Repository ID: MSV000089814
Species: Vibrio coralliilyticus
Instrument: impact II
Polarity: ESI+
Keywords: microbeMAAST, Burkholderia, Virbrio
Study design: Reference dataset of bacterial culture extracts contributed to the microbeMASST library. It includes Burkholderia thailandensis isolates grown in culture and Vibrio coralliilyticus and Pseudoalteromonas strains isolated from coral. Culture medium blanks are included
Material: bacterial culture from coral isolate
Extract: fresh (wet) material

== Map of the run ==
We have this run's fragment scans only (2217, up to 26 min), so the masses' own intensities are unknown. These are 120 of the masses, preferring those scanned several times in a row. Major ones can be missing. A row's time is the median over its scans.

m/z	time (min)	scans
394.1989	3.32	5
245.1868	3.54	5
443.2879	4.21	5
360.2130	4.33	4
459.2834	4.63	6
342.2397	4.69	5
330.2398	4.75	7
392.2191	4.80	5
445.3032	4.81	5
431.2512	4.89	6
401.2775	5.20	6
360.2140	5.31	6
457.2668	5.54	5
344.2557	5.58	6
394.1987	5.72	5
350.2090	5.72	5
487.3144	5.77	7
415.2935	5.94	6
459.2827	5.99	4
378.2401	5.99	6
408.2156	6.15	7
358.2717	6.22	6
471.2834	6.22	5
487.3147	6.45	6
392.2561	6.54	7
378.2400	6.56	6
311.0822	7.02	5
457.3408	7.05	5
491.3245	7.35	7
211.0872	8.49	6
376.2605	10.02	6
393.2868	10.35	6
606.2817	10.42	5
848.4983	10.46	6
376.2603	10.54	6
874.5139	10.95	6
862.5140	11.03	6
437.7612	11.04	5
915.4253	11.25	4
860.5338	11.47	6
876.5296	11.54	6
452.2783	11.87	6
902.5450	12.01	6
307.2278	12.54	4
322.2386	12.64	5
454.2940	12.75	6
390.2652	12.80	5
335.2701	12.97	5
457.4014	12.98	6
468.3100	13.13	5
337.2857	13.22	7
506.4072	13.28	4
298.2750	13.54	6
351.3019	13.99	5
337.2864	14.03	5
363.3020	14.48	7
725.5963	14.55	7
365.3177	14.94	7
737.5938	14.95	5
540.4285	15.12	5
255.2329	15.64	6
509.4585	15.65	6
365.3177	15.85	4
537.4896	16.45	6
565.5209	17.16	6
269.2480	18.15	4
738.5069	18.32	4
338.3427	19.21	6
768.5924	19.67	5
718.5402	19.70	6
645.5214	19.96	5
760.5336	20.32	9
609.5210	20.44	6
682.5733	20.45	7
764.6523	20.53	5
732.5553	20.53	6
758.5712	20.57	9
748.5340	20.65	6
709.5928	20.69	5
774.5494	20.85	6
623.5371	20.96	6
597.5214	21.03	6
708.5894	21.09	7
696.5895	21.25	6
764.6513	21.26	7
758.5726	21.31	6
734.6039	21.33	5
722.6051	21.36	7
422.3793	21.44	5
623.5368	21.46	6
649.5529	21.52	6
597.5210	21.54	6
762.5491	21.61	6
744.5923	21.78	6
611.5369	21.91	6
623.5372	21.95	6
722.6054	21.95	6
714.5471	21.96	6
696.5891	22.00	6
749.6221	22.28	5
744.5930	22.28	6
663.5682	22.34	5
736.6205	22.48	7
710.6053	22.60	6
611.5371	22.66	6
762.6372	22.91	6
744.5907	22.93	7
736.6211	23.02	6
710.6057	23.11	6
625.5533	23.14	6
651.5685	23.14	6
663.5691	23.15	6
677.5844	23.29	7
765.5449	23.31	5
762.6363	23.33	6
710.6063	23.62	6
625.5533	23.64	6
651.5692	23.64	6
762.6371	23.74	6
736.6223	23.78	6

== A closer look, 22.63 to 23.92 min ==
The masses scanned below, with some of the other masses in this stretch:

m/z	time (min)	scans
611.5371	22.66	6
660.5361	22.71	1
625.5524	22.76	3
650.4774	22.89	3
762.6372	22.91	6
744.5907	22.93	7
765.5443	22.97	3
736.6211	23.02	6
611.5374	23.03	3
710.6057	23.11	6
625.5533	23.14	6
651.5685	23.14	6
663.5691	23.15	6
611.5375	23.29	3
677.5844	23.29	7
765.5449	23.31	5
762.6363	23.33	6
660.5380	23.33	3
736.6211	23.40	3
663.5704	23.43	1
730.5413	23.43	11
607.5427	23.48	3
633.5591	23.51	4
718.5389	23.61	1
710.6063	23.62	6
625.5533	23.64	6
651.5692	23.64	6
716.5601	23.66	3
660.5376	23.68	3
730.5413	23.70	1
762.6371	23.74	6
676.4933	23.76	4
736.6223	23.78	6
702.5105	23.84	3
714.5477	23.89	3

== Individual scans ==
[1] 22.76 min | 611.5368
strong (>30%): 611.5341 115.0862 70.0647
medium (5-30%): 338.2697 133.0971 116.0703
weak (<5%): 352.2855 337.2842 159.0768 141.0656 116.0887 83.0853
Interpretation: Likely formula C36H70N2O5 ([M+H]+, ion C36H71N2O5+).
Chance of each structure for C36H70N2O5 [M+H]+:
  CCCCCCCCCCCCCCCC(=O)OC(CCCCCCC)CCCCCCC(=O)NC(CCCN)C(=O)O (0.09)
  CCCCCCCCCCCCCCCC(=O)OC(CCCCCCCCCCCC)CC(=O)NC(CCCN)C(=O)O (in silico) (0.06)
  something else (0.85)
Fragment ions:
  70.0647 C4H8N+
  115.0862 C5H11N2O+
  116.0703 C5H10NO2+
  133.0971 C5H13N2O2+
  159.0768 C6H11N2O3+
  338.2697 C20H36NO3+
  611.5341 precursor

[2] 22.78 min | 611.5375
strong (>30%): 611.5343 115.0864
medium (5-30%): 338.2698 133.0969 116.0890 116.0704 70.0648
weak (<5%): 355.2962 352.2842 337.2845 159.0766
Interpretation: Likely formula C36H70N2O5 ([M+H]+, ion C36H71N2O5+). Likely class: Carboxylic acids and derivatives.
Chance of each structure for C36H70N2O5 [M+H]+:
  CCCCCCCCCCCCCCCC(=O)OC(CCCCCCC)CCCCCCC(=O)NC(CCCN)C(=O)O (0.09)
  CCCCCCCCCCCCCCCC(=O)OC(CCCCCCCCCCCC)CC(=O)NC(CCCN)C(=O)O (in silico) (0.06)
  something else (0.85)
Fragment ions:
  70.0648 C4H8N+
  115.0864 C5H11N2O+
  116.0704 C5H10NO2+
  133.0969 C5H13N2O2+
  338.2698 C20H36NO3+
  352.2842 C21H38NO3+
  611.5343 precursor

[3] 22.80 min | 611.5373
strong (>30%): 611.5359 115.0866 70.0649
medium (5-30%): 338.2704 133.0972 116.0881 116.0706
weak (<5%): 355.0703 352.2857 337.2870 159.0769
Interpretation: Likely formula C36H70N2O5 ([M+H]+, ion C36H71N2O5+).
Chance of each structure for C36H70N2O5 [M+H]+:
  CCCCCCCCCCCCCCCC(=O)OC(CCCCCCC)CCCCCCC(=O)NC(CCCN)C(=O)O (0.09)
  CCCCCCCCCCCCCCCC(=O)OC(CCCCCCCCCCCC)CC(=O)NC(CCCN)C(=O)O (in silico) (0.06)
  something else (0.85)
Fragment ions:
  70.0649 C4H8N+
  115.0866 C5H11N2O+
  116.0706 C5H10NO2+
  133.0972 C5H13N2O2+
  338.2704 C20H36NO3+
  611.5359 precursor

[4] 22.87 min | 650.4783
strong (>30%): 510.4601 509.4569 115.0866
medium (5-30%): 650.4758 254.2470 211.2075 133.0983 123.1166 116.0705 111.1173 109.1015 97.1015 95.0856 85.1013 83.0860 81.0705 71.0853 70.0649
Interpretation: PE 29:0, C34H68NO8P, [M+H]+; phosphatidylethanolamine by its class-specific fragments.
Fragment ions:
  70.0649 C4H8N+
  71.0853 C5H11+
  81.0705 C6H9+
  83.0860 C6H11+
  85.1013 C6H13+
  95.0856 C7H11+
  97.1015 C7H13+
  109.1015 C8H13+
  111.1173 C8H15+
  116.0705 C5H10NO2+
  123.1166 C9H15+
  254.2470 C16H32NO+
  509.4569 C32H61O4+ (C2H8NO4P lost)
  650.4758 precursor

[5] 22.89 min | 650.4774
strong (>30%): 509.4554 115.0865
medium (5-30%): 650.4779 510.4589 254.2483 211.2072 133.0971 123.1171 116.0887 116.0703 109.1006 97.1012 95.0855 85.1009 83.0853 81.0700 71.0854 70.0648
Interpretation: Level 3: PE 29:0 | C34H68NO8P | [M+H]+.
Fragment ions:
  70.0648 C4H8N+
  71.0854 C5H11+
  81.0700 C6H9+
  83.0853 C6H11+
  85.1009 C6H13+
  95.0855 C7H11+
  97.1012 C7H13+
  109.1006 C8H13+
  116.0703 C5H10NO2+
  123.1171 C9H15+
  254.2483 C16H32NO+
  509.4554 C32H61O4+ (C2H8NO4P lost)
  650.4779 precursor

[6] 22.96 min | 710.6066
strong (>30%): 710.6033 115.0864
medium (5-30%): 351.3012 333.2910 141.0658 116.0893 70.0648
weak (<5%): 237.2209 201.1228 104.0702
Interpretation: Ion formula C41H80N3O6+; adduct and structure open.
Fragment ions:
  70.0648 C4H8N+
  104.0702 C4H10NO2+
  115.0864 C5H11N2O+
  141.0658 C6H9N2O2+
  201.1228 C9H17N2O3+
  237.2209 C16H29O+
  333.2910 C21H37N2O+
  351.3012 C21H39N2O2+
  710.6033 precursor

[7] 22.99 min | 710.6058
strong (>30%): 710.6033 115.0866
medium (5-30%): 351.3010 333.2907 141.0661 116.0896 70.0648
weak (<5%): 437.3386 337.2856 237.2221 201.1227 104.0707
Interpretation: Likely formula C41H79N3O6 ([M+H]+, ion C41H80N3O6+).
Chance of each structure for C41H79N3O6 [M+H]+:
  CCCCCCCCCCCCCCCC(=O)OC(CCCCCCCCCCCCC)CC(=O)NC(CCCN)C(=O)NCCCC(=O)O (in silico) (0.11)
  something else (0.89)
Fragment ions:
  70.0648 C4H8N+
  104.0707 C4H10NO2+
  115.0866 C5H11N2O+
  141.0661 C6H9N2O2+
  237.2221 C16H29O+
  333.2907 C21H37N2O+
  351.3010 C21H39N2O2+
  710.6033 precursor

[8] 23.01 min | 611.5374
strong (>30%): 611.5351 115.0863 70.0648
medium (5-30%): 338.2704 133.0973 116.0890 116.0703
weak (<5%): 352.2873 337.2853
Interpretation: Likely formula C36H70N2O5 ([M+H]+, ion C36H71N2O5+). Likely class: Carboxylic acids and derivatives.
Chance of each structure for C36H70N2O5 [M+H]+:
  CCCCCCCCCCCCCCCC(=O)OC(CCCCCCC)CCCCCCC(=O)NC(CCCN)C(=O)O (0.09)
  CCCCCCCCCCCCCCCC(=O)OC(CCCCCCCCCCCC)CC(=O)NC(CCCN)C(=O)O (in silico) (0.06)
  something else (0.85)
Fragment ions:
  70.0648 C4H8N+
  115.0863 C5H11N2O+
  116.0703 C5H10NO2+
  133.0973 C5H13N2O2+
  338.2704 C20H36NO3+
  611.5351 precursor

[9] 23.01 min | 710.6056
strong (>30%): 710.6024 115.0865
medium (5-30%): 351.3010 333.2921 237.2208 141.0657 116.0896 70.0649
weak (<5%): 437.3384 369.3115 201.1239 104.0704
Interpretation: Likely formula C41H79N3O6 ([M+H]+, ion C41H80N3O6+).
Chance of each structure for C41H79N3O6 [M+H]+:
  CCCCCCCCCCCCCCCC(=O)OC(CCCCCCCCCCCCC)CC(=O)NC(CCCN)C(=O)NCCCC(=O)O (in silico) (0.11)
  something else (0.89)
Fragment ions:
  70.0649 C4H8N+
  115.0865 C5H11N2O+
  141.0657 C6H9N2O2+
  237.2208 C16H29O+
  351.3010 C21H39N2O2+
  710.6024 precursor

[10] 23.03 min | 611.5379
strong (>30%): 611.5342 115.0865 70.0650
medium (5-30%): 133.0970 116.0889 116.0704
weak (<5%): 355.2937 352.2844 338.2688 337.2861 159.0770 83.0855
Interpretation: Likely formula C36H70N2O5 ([M+H]+, ion C36H71N2O5+).
Chance of each structure for C36H70N2O5 [M+H]+:
  CCCCCCCCCCCCCCCC(=O)OC(CCCCCCC)CCCCCCC(=O)NC(CCCN)C(=O)O (0.09)
  CCCCCCCCCCCCCCCC(=O)OC(CCCCCCCCCCCC)CC(=O)NC(CCCN)C(=O)O (in silico) (0.06)
  something else (0.85)
Fragment ions:
  70.0650 C4H8N+
  115.0865 C5H11N2O+
  116.0704 C5H10NO2+
  133.0970 C5H13N2O2+
  338.2688 C20H36NO3+
  611.5342 precursor

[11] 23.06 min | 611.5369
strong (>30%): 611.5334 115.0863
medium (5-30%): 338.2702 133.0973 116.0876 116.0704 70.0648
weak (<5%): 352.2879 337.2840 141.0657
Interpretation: Likely formula C36H70N2O5 ([M+H]+, ion C36H71N2O5+). Likely class: Carboxylic acids and derivatives.
Chance of each structure for C36H70N2O5 [M+H]+:
  CCCCCCCCCCCCCCCC(=O)OC(CCCCCCC)CCCCCCC(=O)NC(CCCN)C(=O)O (0.09)
  CCCCCCCCCCCCCCCC(=O)OC(CCCCCCCCCCCC)CC(=O)NC(CCCN)C(=O)O (in silico) (0.06)
  something else (0.85)
Fragment ions:
  70.0648 C4H8N+
  115.0863 C5H11N2O+
  116.0704 C5H10NO2+
  133.0973 C5H13N2O2+
  338.2702 C20H36NO3+
  611.5334 precursor

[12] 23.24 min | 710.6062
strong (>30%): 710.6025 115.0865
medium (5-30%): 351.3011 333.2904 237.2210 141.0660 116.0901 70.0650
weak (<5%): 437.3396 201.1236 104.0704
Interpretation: Likely formula C41H79N3O6 ([M+H]+, ion C41H80N3O6+).
Chance of each structure for C41H79N3O6 [M+H]+:
  CCCCCCCCCCCCCCCC(=O)OC(CCCCCCCCCCCCC)CC(=O)NC(CCCN)C(=O)NCCCC(=O)O (in silico) (0.11)
  something else (0.89)
Fragment ions:
  70.0650 C4H8N+
  104.0704 C4H10NO2+
  115.0865 C5H11N2O+
  141.0660 C6H9N2O2+
  237.2210 C16H29O+
  333.2904 C21H37N2O+
  351.3011 C21H39N2O2+
  437.3396 C25H45N2O4+
  710.6025 precursor

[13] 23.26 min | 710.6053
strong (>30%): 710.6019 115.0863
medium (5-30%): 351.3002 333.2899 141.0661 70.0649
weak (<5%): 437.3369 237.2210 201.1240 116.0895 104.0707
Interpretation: Likely formula C41H79N3O6 ([M+H]+, ion C41H80N3O6+).
Chance of each structure for C41H79N3O6 [M+H]+:
  CCCCCCCCCCCCCCCC(=O)OC(CCCCCCCCCCCCC)CC(=O)NC(CCCN)C(=O)NCCCC(=O)O (in silico) (0.11)
  something else (0.89)
Fragment ions:
  70.0649 C4H8N+
  104.0707 C4H10NO2+
  115.0863 C5H11N2O+
  141.0661 C6H9N2O2+
  237.2210 C16H29O+
  333.2899 C21H37N2O+
  351.3002 C21H39N2O2+
  710.6019 precursor

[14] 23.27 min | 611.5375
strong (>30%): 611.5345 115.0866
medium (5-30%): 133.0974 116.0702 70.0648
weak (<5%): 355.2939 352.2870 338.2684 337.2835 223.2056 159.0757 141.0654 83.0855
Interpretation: Likely formula C36H70N2O5 ([M+H]+, ion C36H71N2O5+).
Chance of each structure for C36H70N2O5 [M+H]+:
  CCCCCCCCCCCCCCCC(=O)OC(CCCCCCC)CCCCCCC(=O)NC(CCCN)C(=O)O (0.09)
  CCCCCCCCCCCCCCCC(=O)OC(CCCCCCCCCCCC)CC(=O)NC(CCCN)C(=O)O (in silico) (0.06)
  something else (0.85)
Fragment ions:
  70.0648 C4H8N+
  115.0866 C5H11N2O+
  116.0702 C5H10NO2+
  133.0974 C5H13N2O2+
  159.0757 C6H11N2O3+
  338.2684 C20H36NO3+
  355.2939 C20H39N2O3+
  611.5345 precursor

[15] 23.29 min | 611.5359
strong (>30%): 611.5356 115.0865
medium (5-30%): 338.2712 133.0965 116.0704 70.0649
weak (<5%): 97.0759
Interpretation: Likely formula C36H70N2O5 ([M+H]+, ion C36H71N2O5+). Likely class: Carboxylic acids and derivatives.
Chance of each structure for C36H70N2O5 [M+H]+:
  CCCCCCCCCCCCCCCC(=O)OC(CCCCCCC)CCCCCCC(=O)NC(CCCN)C(=O)O (0.09)
  CCCCCCCCCCCCCCCC(=O)OC(CCCCCCCCCCCC)CC(=O)NC(CCCN)C(=O)O (in silico) (0.06)
  something else (0.85)
Fragment ions:
  70.0649 C4H8N+
  115.0865 C5H11N2O+
  116.0704 C5H10NO2+
  133.0965 C5H13N2O2+
  611.5356 precursor

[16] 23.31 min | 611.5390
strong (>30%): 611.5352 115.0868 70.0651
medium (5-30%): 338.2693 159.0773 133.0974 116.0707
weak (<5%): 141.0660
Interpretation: Likely formula C36H70N2O5 ([M+H]+, ion C36H71N2O5+).
Chance of each structure for C36H70N2O5 [M+H]+:
  CCCCCCCCCCCCCCCC(=O)OC(CCCCCCC)CCCCCCC(=O)NC(CCCN)C(=O)O (0.09)
  CCCCCCCCCCCCCCCC(=O)OC(CCCCCCCCCCCC)CC(=O)NC(CCCN)C(=O)O (in silico) (0.06)
  something else (0.85)
Fragment ions:
  70.0651 C4H8N+
  115.0868 C5H11N2O+
  116.0707 C5H10NO2+
  133.0974 C5H13N2O2+
  159.0773 C6H11N2O3+
  338.2693 C20H36NO3+
  611.5352 precursor

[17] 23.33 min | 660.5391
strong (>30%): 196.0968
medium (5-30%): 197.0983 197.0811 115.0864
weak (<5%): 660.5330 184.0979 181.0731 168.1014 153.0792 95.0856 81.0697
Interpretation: Tentative composition C44H70NO3+.
Chance of each structure for C44H69NO3 [M+H]+:
  COc1c(C)c(CC=C(C)CCC=C(C)CCC=C(C)CCC=C(C)CCC=C(C)CCC=C(C)CCC=C(C)C)c(O)c(OC)c1N (in silico) (0.10)
  CNc1c(O)c(C)c(CC=C(C)CCC=C(C)CCC=C(C)CCC=C(C)CCC=C(C)CCC=C(C)CCC=C(C)C)c(O)c1OC (in silico) (0.05)
  something else (0.85)
Fragment ions:
  81.0697 C6H9+
  95.0856 C7H11+
  196.0968 C10H14NO3+
  660.5330 precursor

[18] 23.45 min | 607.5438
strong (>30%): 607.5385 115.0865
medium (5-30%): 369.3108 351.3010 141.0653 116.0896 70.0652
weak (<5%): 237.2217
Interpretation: Ion formula C37H71N2O4+; adduct and structure open. Another ion of the same compound would help confirm this.
Fragment ions:
  70.0652 C4H8N+
  115.0865 C5H11N2O+
  141.0653 C6H9N2O2+
  237.2217 C16H29O+
  351.3010 C21H39N2O2+
  369.3108 C21H41N2O3+
  607.5385 precursor

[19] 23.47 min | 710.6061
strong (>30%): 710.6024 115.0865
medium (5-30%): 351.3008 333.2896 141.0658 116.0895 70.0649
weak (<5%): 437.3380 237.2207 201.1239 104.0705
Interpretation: Likely formula C41H79N3O6 ([M+H]+, ion C41H80N3O6+).
Chance of each structure for C41H79N3O6 [M+H]+:
  CCCCCCCCCCCCCCCC(=O)OC(CCCCCCCCCCCCC)CC(=O)NC(CCCN)C(=O)NCCCC(=O)O (in silico) (0.11)
  something else (0.89)
Fragment ions:
  70.0649 C4H8N+
  104.0705 C4H10NO2+
  115.0865 C5H11N2O+
  141.0658 C6H9N2O2+
  201.1239 C9H17N2O3+
  237.2207 C16H29O+
  333.2896 C21H37N2O+
  351.3008 C21H39N2O2+
  710.6024 precursor

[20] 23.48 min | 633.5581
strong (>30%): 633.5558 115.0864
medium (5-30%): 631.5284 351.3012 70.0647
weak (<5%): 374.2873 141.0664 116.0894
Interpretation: Ion formula C39H73N2O4+; adduct and structure open. Another ion of the same compound would help confirm this.
Fragment ions:
  70.0647 C4H8N+
  115.0864 C5H11N2O+
  141.0664 C6H9N2O2+
  351.3012 C21H39N2O2+
  633.5558 precursor

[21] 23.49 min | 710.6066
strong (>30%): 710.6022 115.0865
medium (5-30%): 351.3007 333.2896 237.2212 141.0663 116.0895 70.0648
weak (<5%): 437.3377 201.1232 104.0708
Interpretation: Likely formula C41H79N3O6 ([M+H]+, ion C41H80N3O6+).
Chance of each structure for C41H79N3O6 [M+H]+:
  CCCCCCCCCCCCCCCC(=O)OC(CCCCCCCCCCCCC)CC(=O)NC(CCCN)C(=O)NCCCC(=O)O (in silico) (0.11)
  something else (0.89)
Fragment ions:
  70.0648 C4H8N+
  104.0708 C4H10NO2+
  115.0865 C5H11N2O+
  141.0663 C6H9N2O2+
  237.2212 C16H29O+
  333.2896 C21H37N2O+
  351.3007 C21H39N2O2+
  710.6022 precursor

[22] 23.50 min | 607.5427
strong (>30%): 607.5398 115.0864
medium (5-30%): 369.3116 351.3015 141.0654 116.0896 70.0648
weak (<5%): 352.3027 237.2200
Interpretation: Ion formula C37H71N2O4+; adduct and structure open. Another ion of the same compound would help confirm this.
Fragment ions:
  70.0648 C4H8N+
  115.0864 C5H11N2O+
  141.0654 C6H9N2O2+
  351.3015 C21H39N2O2+
  369.3116 C21H41N2O3+
  607.5398 precursor

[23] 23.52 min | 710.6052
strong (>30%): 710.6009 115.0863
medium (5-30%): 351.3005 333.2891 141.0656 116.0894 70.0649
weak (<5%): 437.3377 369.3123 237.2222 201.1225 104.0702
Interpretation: Likely formula C41H79N3O6 ([M+H]+, ion C41H80N3O6+).
Chance of each structure for C41H79N3O6 [M+H]+:
  CCCCCCCCCCCCCCCC(=O)OC(CCCCCCCCCCCCC)CC(=O)NC(CCCN)C(=O)NCCCC(=O)O (in silico) (0.11)
  something else (0.89)
Fragment ions:
  70.0649 C4H8N+
  104.0702 C4H10NO2+
  115.0863 C5H11N2O+
  141.0656 C6H9N2O2+
  237.2222 C16H29O+
  333.2891 C21H37N2O+
  351.3005 C21H39N2O2+
  437.3377 C25H45N2O4+
  710.6009 precursor

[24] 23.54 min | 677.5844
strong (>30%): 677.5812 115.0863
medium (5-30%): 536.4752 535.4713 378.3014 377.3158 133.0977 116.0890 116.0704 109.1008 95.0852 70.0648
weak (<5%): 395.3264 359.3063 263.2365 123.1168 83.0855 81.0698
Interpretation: Likely formula C41H76N2O5 ([M+H]+, ion C41H77N2O5+).
Chance of each structure for C41H76N2O5 [M+H]+:
  CCCCCCCCC=CCCCCCCCC(=O)OC(C=CCCCCCCCC)CCCCCCC(=O)NC(CCCN)C(=O)O (0.18)
  CCCCCC=CCC=CCCCCCCCC(=O)OC(CCCCCCCCC)CCCCCCCC(=O)NC(CCCN)C(=O)O (0.06)
  CCCCCC=CCC=CCCCCCCCCCC(=O)OC(CCCCCCCC)CCCCCCC(=O)NC(CCCN)C(=O)O (0.04)
  CCCCCCC=CCC=CCCCCCCCC(=O)OC(CCCCCCCC)CCCCCCCC(=O)NC(CCCN)C(=O)O (0.04)
  CCCCCCC=CCC=CCCCCCCCCCC(=O)OC(CCCCCCC)CCCCCCC(=O)NC(CCCN)C(=O)O (0.04)
  something else (0.64)
Fragment ions:
  70.0648 C4H8N+
  81.0698 C6H9+
  95.0852 C7H11+
  109.1008 C8H13+
  115.0863 C5H11N2O+
  116.0704 C5H10NO2+
  133.0977 C5H13N2O2+
  377.3158 C23H41N2O2+
  378.3014 C23H40NO3+
  535.4713 C34H63O4+ (C7H14N2O lost)
  677.5812 precursor

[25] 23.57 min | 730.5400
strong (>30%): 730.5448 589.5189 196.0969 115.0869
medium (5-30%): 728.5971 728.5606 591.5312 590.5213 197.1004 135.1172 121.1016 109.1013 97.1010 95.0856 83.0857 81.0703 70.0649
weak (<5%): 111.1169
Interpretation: [M+H]+ of PE 35:2, C40H76NO8P (rule-based lipid annotation).
Fragment ions:
  70.0649 C4H8N+
  81.0703 C6H9+
  83.0857 C6H11+
  95.0856 C7H11+
  97.1010 C7H13+
  109.1013 C8H13+
  111.1169 C8H15+
  121.1016 C9H13+
  135.1172 C10H15+
  196.0969 C10H14NO3+
  589.5189 C38H69O4+ (C2H8NO4P lost)
  730.5448 precursor

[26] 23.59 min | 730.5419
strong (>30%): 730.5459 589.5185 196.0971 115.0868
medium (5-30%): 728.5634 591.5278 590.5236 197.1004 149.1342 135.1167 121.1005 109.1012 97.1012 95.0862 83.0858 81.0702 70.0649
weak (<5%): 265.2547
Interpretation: PE 35:2, C40H76NO8P, [M+H]+; phosphatidylethanolamine by its class-specific fragments. Sum composition; the individual chains are not resolved.
Fragment ions:
  70.0649 C4H8N+
  81.0702 C6H9+
  83.0858 C6H11+
  95.0862 C7H11+
  97.1012 C7H13+
  109.1012 C8H13+
  121.1005 C9H13+
  135.1167 C10H15+
  196.0971 C10H14NO3+
  589.5185 C38H69O4+ (C2H8NO4P lost)
  730.5459 precursor

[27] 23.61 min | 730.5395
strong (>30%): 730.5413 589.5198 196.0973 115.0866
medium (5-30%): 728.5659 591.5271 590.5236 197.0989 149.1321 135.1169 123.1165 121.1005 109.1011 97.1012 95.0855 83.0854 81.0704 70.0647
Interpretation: Level 3: PE 35:2 | C40H76NO8P | [M+H]+.
Fragment ions:
  70.0647 C4H8N+
  81.0704 C6H9+
  83.0854 C6H11+
  95.0855 C7H11+
  97.1012 C7H13+
  109.1011 C8H13+
  121.1005 C9H13+
  123.1165 C9H15+
  135.1169 C10H15+
  149.1321 C11H17+
  196.0973 C10H14NO3+
  589.5198 C38H69O4+ (C2H8NO4P lost)
  730.5413 precursor

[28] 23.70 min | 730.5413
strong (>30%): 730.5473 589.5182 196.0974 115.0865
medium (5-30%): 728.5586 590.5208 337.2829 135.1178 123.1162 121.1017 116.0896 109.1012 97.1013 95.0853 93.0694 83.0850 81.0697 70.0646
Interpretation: phosphatidylethanolamine; PE 35:2; C40H76NO8P; [M+H]+.
Fragment ions:
  70.0646 C4H8N+
  81.0697 C6H9+
  83.0850 C6H11+
  93.0694 C7H9+
  95.0853 C7H11+
  97.1013 C7H13+
  109.1012 C8H13+
  121.1017 C9H13+
  123.1162 C9H15+
  135.1178 C10H15+
  196.0974 C10H14NO3+
  589.5182 C38H69O4+ (C2H8NO4P lost)

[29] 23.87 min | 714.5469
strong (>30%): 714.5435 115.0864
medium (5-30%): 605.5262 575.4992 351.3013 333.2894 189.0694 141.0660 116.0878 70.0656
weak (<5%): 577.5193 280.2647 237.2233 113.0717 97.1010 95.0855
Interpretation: Fragments with one fitting formula: 141.0660 C6H9N2O2+, 115.0864 C5H11N2O+, 70.0656 C4H8N+.

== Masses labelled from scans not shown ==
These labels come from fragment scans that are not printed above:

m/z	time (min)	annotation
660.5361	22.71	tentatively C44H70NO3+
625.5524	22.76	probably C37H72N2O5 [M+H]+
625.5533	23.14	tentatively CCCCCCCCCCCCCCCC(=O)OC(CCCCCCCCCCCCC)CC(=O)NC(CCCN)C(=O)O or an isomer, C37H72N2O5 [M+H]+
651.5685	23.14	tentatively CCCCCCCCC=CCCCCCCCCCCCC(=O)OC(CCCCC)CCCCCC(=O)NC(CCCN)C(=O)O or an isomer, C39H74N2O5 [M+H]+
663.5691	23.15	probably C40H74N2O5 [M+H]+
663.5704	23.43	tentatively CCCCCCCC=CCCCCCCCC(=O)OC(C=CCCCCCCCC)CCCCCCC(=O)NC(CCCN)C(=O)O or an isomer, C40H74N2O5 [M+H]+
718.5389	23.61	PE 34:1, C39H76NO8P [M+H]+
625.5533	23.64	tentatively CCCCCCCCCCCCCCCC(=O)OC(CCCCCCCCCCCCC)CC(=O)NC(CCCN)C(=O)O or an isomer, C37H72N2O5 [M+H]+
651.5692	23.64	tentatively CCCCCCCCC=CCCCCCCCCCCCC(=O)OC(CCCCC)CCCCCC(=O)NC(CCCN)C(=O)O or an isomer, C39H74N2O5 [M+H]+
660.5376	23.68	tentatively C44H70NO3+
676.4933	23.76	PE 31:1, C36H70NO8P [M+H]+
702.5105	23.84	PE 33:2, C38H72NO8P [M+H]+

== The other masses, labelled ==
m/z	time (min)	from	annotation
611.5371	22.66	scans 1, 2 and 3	probably C36H70N2O5 [M+H]+
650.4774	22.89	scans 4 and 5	PE 29:0, C34H68NO8P [M+H]+
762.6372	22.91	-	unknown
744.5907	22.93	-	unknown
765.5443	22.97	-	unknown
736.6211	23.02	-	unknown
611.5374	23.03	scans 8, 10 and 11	probably C36H70N2O5 [M+H]+
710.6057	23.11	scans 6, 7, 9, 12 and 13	probably C41H79N3O6 [M+H]+
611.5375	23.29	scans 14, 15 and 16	probably C36H70N2O5 [M+H]+
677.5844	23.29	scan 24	probably C41H76N2O5 [M+H]+
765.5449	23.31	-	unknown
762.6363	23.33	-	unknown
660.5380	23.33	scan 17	tentatively C44H70NO3+
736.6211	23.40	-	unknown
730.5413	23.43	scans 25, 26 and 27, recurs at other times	PE 35:2, C40H76NO8P [M+H]+ (perhaps background, or a peak's tail)
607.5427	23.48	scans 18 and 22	probably C37H71N2O4+
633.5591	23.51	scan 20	probably C39H73N2O4+
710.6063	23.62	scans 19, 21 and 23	probably C41H79N3O6 [M+H]+
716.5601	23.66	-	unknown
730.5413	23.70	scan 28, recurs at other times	PE 35:2, C40H76NO8P [M+H]+ (perhaps background, or a peak's tail)
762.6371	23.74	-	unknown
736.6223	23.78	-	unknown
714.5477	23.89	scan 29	unknown